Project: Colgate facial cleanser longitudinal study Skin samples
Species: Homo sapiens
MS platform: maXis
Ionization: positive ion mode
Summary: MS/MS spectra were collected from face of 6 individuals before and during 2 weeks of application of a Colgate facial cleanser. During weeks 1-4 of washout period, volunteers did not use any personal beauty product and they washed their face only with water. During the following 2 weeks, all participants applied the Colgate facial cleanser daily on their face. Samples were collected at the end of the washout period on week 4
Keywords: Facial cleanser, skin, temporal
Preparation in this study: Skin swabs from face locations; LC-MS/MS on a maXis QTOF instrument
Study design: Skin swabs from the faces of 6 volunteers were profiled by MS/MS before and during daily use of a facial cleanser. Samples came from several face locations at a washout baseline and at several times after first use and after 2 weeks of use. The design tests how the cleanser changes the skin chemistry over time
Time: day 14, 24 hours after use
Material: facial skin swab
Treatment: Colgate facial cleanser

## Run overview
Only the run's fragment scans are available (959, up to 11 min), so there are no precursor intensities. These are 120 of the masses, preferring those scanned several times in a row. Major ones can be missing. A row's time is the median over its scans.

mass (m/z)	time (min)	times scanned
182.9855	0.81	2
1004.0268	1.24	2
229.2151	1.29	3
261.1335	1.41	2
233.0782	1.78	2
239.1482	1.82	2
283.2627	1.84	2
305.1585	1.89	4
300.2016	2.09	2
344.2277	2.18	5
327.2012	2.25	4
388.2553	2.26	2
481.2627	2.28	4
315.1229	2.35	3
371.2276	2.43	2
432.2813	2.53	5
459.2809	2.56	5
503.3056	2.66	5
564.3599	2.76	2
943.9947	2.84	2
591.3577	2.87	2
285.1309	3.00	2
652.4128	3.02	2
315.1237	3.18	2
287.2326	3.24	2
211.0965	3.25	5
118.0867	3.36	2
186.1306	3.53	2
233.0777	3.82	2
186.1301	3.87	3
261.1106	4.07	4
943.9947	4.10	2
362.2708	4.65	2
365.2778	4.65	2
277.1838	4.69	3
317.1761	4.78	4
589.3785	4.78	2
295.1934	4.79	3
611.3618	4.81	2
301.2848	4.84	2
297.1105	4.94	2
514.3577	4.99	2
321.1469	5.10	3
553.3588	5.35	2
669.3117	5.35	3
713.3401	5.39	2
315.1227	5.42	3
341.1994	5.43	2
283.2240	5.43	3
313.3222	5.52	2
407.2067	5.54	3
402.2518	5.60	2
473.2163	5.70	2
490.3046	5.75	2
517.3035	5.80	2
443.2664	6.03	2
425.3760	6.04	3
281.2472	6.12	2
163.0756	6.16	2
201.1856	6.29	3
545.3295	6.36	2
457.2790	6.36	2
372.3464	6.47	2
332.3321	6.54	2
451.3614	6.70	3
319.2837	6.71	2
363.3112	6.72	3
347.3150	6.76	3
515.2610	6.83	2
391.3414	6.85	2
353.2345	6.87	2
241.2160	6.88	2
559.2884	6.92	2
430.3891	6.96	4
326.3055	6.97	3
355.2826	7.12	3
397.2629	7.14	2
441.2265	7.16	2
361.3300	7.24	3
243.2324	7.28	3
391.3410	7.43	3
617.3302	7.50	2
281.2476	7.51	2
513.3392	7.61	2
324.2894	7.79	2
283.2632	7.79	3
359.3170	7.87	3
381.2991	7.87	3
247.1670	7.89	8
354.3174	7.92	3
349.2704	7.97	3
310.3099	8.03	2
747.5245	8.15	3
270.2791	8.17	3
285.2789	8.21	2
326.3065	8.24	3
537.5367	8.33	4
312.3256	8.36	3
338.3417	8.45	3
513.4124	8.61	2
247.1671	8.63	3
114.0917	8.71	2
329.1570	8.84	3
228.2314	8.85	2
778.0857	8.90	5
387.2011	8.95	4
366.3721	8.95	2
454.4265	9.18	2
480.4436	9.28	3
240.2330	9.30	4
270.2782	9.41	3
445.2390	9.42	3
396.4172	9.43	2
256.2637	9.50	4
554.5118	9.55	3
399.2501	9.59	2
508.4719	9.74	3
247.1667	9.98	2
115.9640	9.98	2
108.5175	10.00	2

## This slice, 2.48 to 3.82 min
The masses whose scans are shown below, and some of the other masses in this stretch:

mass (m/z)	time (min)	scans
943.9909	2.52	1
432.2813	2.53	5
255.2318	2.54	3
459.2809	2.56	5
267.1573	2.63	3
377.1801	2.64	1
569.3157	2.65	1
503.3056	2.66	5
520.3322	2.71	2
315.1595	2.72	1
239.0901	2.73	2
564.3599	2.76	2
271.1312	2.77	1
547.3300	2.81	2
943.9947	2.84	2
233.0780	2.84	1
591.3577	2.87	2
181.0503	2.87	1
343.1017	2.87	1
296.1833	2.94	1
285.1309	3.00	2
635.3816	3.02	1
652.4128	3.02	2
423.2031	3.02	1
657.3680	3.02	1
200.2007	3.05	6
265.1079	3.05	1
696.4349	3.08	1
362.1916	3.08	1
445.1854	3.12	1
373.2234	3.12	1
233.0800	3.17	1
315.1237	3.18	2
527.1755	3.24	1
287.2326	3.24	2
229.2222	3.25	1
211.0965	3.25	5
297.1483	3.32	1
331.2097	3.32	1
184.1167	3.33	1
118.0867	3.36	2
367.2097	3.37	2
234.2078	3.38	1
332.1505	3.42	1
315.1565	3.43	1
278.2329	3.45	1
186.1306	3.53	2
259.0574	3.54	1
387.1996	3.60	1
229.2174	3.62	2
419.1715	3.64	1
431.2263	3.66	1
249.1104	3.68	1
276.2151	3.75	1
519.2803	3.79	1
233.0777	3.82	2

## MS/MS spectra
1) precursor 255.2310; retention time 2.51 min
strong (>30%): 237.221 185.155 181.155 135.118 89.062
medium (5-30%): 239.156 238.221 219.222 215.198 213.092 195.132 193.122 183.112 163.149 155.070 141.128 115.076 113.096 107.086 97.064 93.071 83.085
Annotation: Neutral losses: H2O to 237.221. Small ions: 141.128 C9H17O+, 83.085 C6H11+. Formula: undetermined. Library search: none.

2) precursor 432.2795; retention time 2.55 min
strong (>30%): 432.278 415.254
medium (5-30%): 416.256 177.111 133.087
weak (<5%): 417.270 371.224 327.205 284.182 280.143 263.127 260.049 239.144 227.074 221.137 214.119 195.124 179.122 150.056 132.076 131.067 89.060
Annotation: Likely Nonaethylene glycol, OCCOCCOCCOCCOCCOCCOCCOCCOCCO (C18H38O10, [M+NH4]+). Class: Organooxygen compounds.
Annotated peaks:
  133.087 C6H13O3+
  177.111 C8H17O4+
  415.254 C18H39O10+ (loss of NH3)
  432.278 C18H42NO10+ precursor
Possible structures for C18H38O10 [M+NH4]+ (probability):
  Nonaethylene glycol, OCCOCCOCCOCCOCCOCCOCCOCCOCCO, p=0.85
  other, p=0.15

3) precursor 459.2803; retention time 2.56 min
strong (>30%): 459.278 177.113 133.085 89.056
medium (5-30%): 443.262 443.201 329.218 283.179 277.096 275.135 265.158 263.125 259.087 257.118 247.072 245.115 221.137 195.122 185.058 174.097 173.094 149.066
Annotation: Composition C20H43O11+; not identified further. This scan alone may not settle the call.

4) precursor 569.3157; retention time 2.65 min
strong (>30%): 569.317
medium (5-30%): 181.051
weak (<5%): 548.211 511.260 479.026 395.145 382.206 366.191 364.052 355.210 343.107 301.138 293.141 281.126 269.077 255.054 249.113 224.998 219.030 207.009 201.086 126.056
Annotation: Best ion formula, uncertain: C24H50NaO13+. This ion alone may not settle the call.

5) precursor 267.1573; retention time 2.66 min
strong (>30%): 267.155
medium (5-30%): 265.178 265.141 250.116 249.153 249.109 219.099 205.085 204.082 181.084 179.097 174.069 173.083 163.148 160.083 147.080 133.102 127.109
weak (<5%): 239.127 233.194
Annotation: Neutral losses: C2H4 to 239.127. Small ions: 163.148 C12H19+, 133.102 C10H13+. Formula: undetermined. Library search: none.

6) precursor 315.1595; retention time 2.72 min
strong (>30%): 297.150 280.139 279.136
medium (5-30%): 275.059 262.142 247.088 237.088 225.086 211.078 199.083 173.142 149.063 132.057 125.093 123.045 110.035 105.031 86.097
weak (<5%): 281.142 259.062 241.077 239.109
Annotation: C19H23O4+; most likely C19H22O4 as [M+H]+. No structure assigned.
Annotated peaks:
  123.045 C7H7O2+ (loss of C12H16O2)
  279.136 C19H19O2+ (loss of 2 H2O)
  297.150 C19H21O3+ (loss of H2O)

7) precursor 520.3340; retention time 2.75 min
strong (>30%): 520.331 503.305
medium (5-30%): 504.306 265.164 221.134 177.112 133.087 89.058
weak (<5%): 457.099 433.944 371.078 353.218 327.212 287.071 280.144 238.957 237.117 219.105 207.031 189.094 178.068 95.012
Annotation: Likely undecaethylene glycol, OCCOCCOCCOCCOCCOCCOCCOCCOCCOCCOCCO (C22H46O12, [M+NH4]+). Class: Organooxygen compounds.
Annotated peaks:
  95.012 C5H3O2+
  133.087 C6H13O3+
  177.112 C8H17O4+
  265.164 C12H25O6+
  503.305 C22H47O12+ (loss of NH3)
  520.331 C22H50NO12+ precursor
Possible structures for C22H46O12 [M+NH4]+ (probability):
  undecaethylene glycol, OCCOCCOCCOCCOCCOCCOCCOCCOCCOCCOCCO, p=0.81
  other, p=0.19

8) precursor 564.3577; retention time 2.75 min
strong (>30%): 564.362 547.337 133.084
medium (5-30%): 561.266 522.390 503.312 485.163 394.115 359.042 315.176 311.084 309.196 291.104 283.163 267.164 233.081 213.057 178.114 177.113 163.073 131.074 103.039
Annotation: Best ion formula, uncertain: C24H54NO13+.

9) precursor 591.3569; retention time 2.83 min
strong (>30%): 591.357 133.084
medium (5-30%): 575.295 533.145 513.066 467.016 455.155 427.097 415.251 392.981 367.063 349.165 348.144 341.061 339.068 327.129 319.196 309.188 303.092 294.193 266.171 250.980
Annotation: Best ion formula, uncertain: C26H55O14+. Some main peaks are unassigned, so the spectrum may be mixed.

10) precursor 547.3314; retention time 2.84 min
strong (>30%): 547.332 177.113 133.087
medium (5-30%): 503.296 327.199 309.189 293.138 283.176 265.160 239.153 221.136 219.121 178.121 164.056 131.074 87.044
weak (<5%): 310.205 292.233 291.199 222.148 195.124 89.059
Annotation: Likely dodecaethylene glycol, OCCOCCOCCOCCOCCOCCOCCOCCOCCOCCOCCOCCO (C24H50O13, [M+H]+). Class: Organooxygen compounds.
Annotated peaks:
  87.044 C4H7O2+
  89.059 C4H9O2+
  177.113 C8H17O4+
  195.124 C8H19O5+
  219.121 C10H19O5+
  221.136 C10H21O5+
  265.160 C19H21O+
  283.176 C12H27O7+
  293.138 C16H21O5+
  309.189 C14H29O7+
  327.199 C14H31O8+
  547.332 C24H51O13+ precursor
Possible structures for C24H50O13 [M+H]+ (probability):
  dodecaethylene glycol, OCCOCCOCCOCCOCCOCCOCCOCCOCCOCCOCCOCCO, p=0.75
  other, p=0.25

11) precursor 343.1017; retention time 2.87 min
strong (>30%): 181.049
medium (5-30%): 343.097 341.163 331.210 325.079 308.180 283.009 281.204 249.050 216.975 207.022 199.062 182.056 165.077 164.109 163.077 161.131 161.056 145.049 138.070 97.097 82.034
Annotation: Best ion formula, uncertain: C15H19O9+. This scan alone may not settle the call.

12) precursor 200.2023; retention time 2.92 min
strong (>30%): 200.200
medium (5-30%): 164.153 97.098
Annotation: Composition C12H26NO+; not identified further. This scan alone may not settle the call.

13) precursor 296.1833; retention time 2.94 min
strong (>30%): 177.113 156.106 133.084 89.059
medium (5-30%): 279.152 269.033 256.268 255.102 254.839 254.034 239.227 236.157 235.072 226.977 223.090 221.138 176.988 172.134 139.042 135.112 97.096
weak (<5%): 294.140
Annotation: Best ion formula, uncertain: C16H26NO4+. This scan alone may not settle the call. Some main peaks are unassigned, so the spectrum may be mixed.

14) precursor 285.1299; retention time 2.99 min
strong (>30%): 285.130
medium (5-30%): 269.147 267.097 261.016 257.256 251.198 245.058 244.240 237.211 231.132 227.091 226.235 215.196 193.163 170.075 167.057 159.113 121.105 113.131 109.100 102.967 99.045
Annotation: Best ion formula, uncertain: C12H22NaO6+. This ion alone may not settle the call.

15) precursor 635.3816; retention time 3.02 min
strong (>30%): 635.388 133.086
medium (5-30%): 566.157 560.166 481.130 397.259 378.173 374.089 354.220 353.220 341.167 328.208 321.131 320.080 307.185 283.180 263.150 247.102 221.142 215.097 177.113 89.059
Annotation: Best ion formula, uncertain: C28H59O15+. This scan alone may not settle the call.

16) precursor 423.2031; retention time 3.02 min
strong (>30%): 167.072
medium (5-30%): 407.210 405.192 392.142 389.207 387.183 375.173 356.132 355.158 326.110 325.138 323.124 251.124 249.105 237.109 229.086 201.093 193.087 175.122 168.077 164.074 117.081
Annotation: Composition C22H31O8+; not identified further. This scan alone may not settle the call.

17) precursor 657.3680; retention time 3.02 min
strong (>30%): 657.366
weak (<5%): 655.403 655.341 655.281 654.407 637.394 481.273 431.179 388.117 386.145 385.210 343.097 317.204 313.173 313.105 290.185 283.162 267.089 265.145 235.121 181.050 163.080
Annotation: Best ion formula, uncertain: C28H58NaO15+. This ion alone may not settle the call.

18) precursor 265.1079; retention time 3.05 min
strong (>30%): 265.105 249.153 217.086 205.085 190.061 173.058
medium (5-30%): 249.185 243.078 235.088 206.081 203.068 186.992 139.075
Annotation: Composition C14H17O5+; not identified further. This scan alone may not settle the call.
Annotated peaks:
  139.075 C8H11O2+ (loss of C6H6O3)
  173.058 C11H9O2+ (loss of C3H8O3)
  203.068 C12H11O3+ (loss of C2H6O2)
  205.085 C12H13O3+ (loss of C2H4O2)
  217.086 C13H13O3+ (loss of CH4O2)
  265.105 C14H17O5+ precursor

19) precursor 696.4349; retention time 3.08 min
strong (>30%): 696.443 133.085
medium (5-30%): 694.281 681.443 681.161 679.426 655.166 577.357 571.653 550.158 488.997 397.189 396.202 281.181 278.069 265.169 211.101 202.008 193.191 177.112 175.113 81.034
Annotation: Best ion formula, uncertain: C30H66NO16+. This scan alone may not settle the call.

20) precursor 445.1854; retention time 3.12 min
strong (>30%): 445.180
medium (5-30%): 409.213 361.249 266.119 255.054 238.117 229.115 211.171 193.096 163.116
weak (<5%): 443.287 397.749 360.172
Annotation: Best ion formula, uncertain: C22H30NaO8+. This scan alone may not settle the call.

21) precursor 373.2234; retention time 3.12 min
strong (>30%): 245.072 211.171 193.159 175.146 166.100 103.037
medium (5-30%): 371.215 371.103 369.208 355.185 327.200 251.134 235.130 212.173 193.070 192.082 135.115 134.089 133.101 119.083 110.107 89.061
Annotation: Composition C19H33O7+; not identified further. This scan alone may not settle the call. Some main peaks are unassigned, so the spectrum may be mixed.

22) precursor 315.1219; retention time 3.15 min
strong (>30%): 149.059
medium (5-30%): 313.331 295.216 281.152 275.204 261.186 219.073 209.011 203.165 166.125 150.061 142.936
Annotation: Best ion formula, uncertain: C18H19O5+. This scan alone may not settle the call. Some main peaks are unassigned, so the spectrum may be mixed.

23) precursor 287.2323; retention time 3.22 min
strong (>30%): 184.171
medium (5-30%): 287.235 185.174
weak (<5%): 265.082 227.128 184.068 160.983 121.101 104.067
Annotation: Best ion formula, uncertain: C15H31N2O3+. This scan alone may not settle the call.

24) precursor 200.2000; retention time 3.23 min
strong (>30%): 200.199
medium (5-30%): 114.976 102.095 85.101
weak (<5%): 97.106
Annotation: Composition C12H26NO+; not identified further.

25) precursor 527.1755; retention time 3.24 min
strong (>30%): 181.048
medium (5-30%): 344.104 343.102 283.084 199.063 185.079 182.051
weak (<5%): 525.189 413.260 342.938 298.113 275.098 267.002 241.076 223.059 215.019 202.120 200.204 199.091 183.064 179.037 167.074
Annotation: Tentatively COc1cc(C(=O)OCC2OC(Oc3cc(OC)c(OC)c(OC)c3)C(O)C(O)C2O)cc(OC)c1O or a related isomer (C24H30O13, [M+H]+).
Annotated peaks:
  181.048 C9H9O4+
  185.079 C9H13O4+
  343.102 C15H19O9+ (loss of C9H12O4)
Possible structures for C24H30O13 [M+H]+ (probability):
  COc1cc(C(=O)OCC2OC(Oc3cc(OC)c(OC)c(OC)c3)C(O)C(O)C2O)cc(OC)c1O, p=0.12
  COc1cc(OC)c(OC2OC(COC(=O)c3cc(OC)c(O)c(OC)c3)C(O)C(O)C2O)c(OC)c1 (in silico), p=0.04
  other, p=0.84

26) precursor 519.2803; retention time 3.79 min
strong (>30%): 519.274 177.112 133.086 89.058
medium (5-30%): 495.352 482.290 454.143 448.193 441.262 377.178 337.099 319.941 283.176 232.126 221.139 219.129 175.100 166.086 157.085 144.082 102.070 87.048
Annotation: Composition C25H43O11+; not identified further.
Annotated peaks:
  133.086 C6H13O3+
  157.085 C8H13O3+
  177.112 C8H17O4+
  221.139 C10H21O5+
  283.176 C12H27O7+
  377.178 C17H29O9+ (loss of C8H14O2)
  519.274 C25H43O11+ precursor

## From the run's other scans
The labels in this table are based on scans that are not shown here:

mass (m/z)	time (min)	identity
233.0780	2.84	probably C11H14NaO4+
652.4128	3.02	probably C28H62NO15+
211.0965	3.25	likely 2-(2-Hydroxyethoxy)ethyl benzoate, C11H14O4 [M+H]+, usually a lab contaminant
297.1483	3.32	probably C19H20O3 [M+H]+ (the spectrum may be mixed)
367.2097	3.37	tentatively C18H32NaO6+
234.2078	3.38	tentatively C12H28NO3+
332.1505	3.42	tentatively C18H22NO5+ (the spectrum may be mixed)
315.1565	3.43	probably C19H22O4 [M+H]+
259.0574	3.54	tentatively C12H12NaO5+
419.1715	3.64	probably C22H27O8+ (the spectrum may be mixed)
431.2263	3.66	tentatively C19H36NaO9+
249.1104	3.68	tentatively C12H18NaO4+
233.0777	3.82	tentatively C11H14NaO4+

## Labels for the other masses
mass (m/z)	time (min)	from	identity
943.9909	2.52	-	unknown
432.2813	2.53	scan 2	likely Nonaethylene glycol, C18H38O10 [M+NH4]+, usually a lab contaminant
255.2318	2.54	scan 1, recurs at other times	unknown (perhaps background, or a peak's tail)
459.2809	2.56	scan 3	probably C20H43O11+, in a PEG-type series, so probably a contaminant
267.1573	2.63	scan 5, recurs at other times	unknown (perhaps background, or a peak's tail)
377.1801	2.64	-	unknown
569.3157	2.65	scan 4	tentatively C24H50NaO13+
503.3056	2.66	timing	probably [M+H]+ of the molecule that gives 520.3322 (likely undecaethylene glycol), usually a lab contaminant
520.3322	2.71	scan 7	likely undecaethylene glycol, C22H46O12 [M+NH4]+, usually a lab contaminant
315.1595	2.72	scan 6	probably C19H22O4 [M+H]+
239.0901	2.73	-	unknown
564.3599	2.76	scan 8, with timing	probably [M+NH4]+ of the molecule that gives 547.3300 (likely dodecaethylene glycol), usually a lab contaminant
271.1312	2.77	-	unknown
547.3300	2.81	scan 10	likely dodecaethylene glycol, C24H50O13 [M+H]+, usually a lab contaminant
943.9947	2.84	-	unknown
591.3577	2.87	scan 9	tentatively C26H55O14+ (the spectrum may be mixed), in a PEG-type series, so probably a contaminant
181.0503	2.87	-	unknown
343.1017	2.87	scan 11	tentatively C15H19O9+
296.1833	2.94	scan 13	tentatively C16H26NO4+ (the spectrum may be mixed)
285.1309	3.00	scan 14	tentatively C12H22NaO6+
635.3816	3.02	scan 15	tentatively C28H59O15+, in a PEG-type series, so probably a contaminant
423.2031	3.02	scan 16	probably C22H31O8+
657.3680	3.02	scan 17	tentatively C28H58NaO15+
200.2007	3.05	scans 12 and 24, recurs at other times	probably C12H26NO+ (perhaps background, or a peak's tail)
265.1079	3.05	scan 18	probably C14H17O5+
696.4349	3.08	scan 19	tentatively C30H66NO16+
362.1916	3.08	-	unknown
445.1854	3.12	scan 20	tentatively C22H30NaO8+
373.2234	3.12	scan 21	probably C19H33O7+ (the spectrum may be mixed)
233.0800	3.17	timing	probably [M+Na]+ of the molecule that gives 211.0965 (likely 2-(2-Hydroxyethoxy)ethyl benzoate), usually a lab contaminant
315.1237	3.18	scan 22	tentatively C18H19O5+ (the spectrum may be mixed)
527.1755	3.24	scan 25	tentatively COc1cc(C(=O)OCC2OC(Oc3cc(OC)c(OC)c(OC)c3)C(O)C(O)C2O)cc(OC)c1O or an isomer, C24H30O13 [M+H]+
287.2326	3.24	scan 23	tentatively C15H31N2O3+
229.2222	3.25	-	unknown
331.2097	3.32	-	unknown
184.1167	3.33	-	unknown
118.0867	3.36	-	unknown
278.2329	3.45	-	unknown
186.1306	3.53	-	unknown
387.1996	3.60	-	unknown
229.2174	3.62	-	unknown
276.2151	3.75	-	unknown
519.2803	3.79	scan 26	C25H43O11+

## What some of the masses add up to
- At 2.71 min, 2 masses probably come from one molecule, likely undecaethylene glycol (C22H46O12), usually a lab contaminant: 520.3322 [M+NH4]+ and 503.3056 [M+H]+.
- At 2.81 min, 2 masses probably come from one molecule, likely dodecaethylene glycol (C24H50O13), usually a lab contaminant: 547.3300 [M+H]+ and 564.3599 [M+NH4]+.
- At 3.25 min, 2 masses probably come from one molecule, likely 2-(2-Hydroxyethoxy)ethyl benzoate (C11H14O4), usually a lab contaminant: 211.0965 [M+H]+ and 233.0800 [M+Na]+.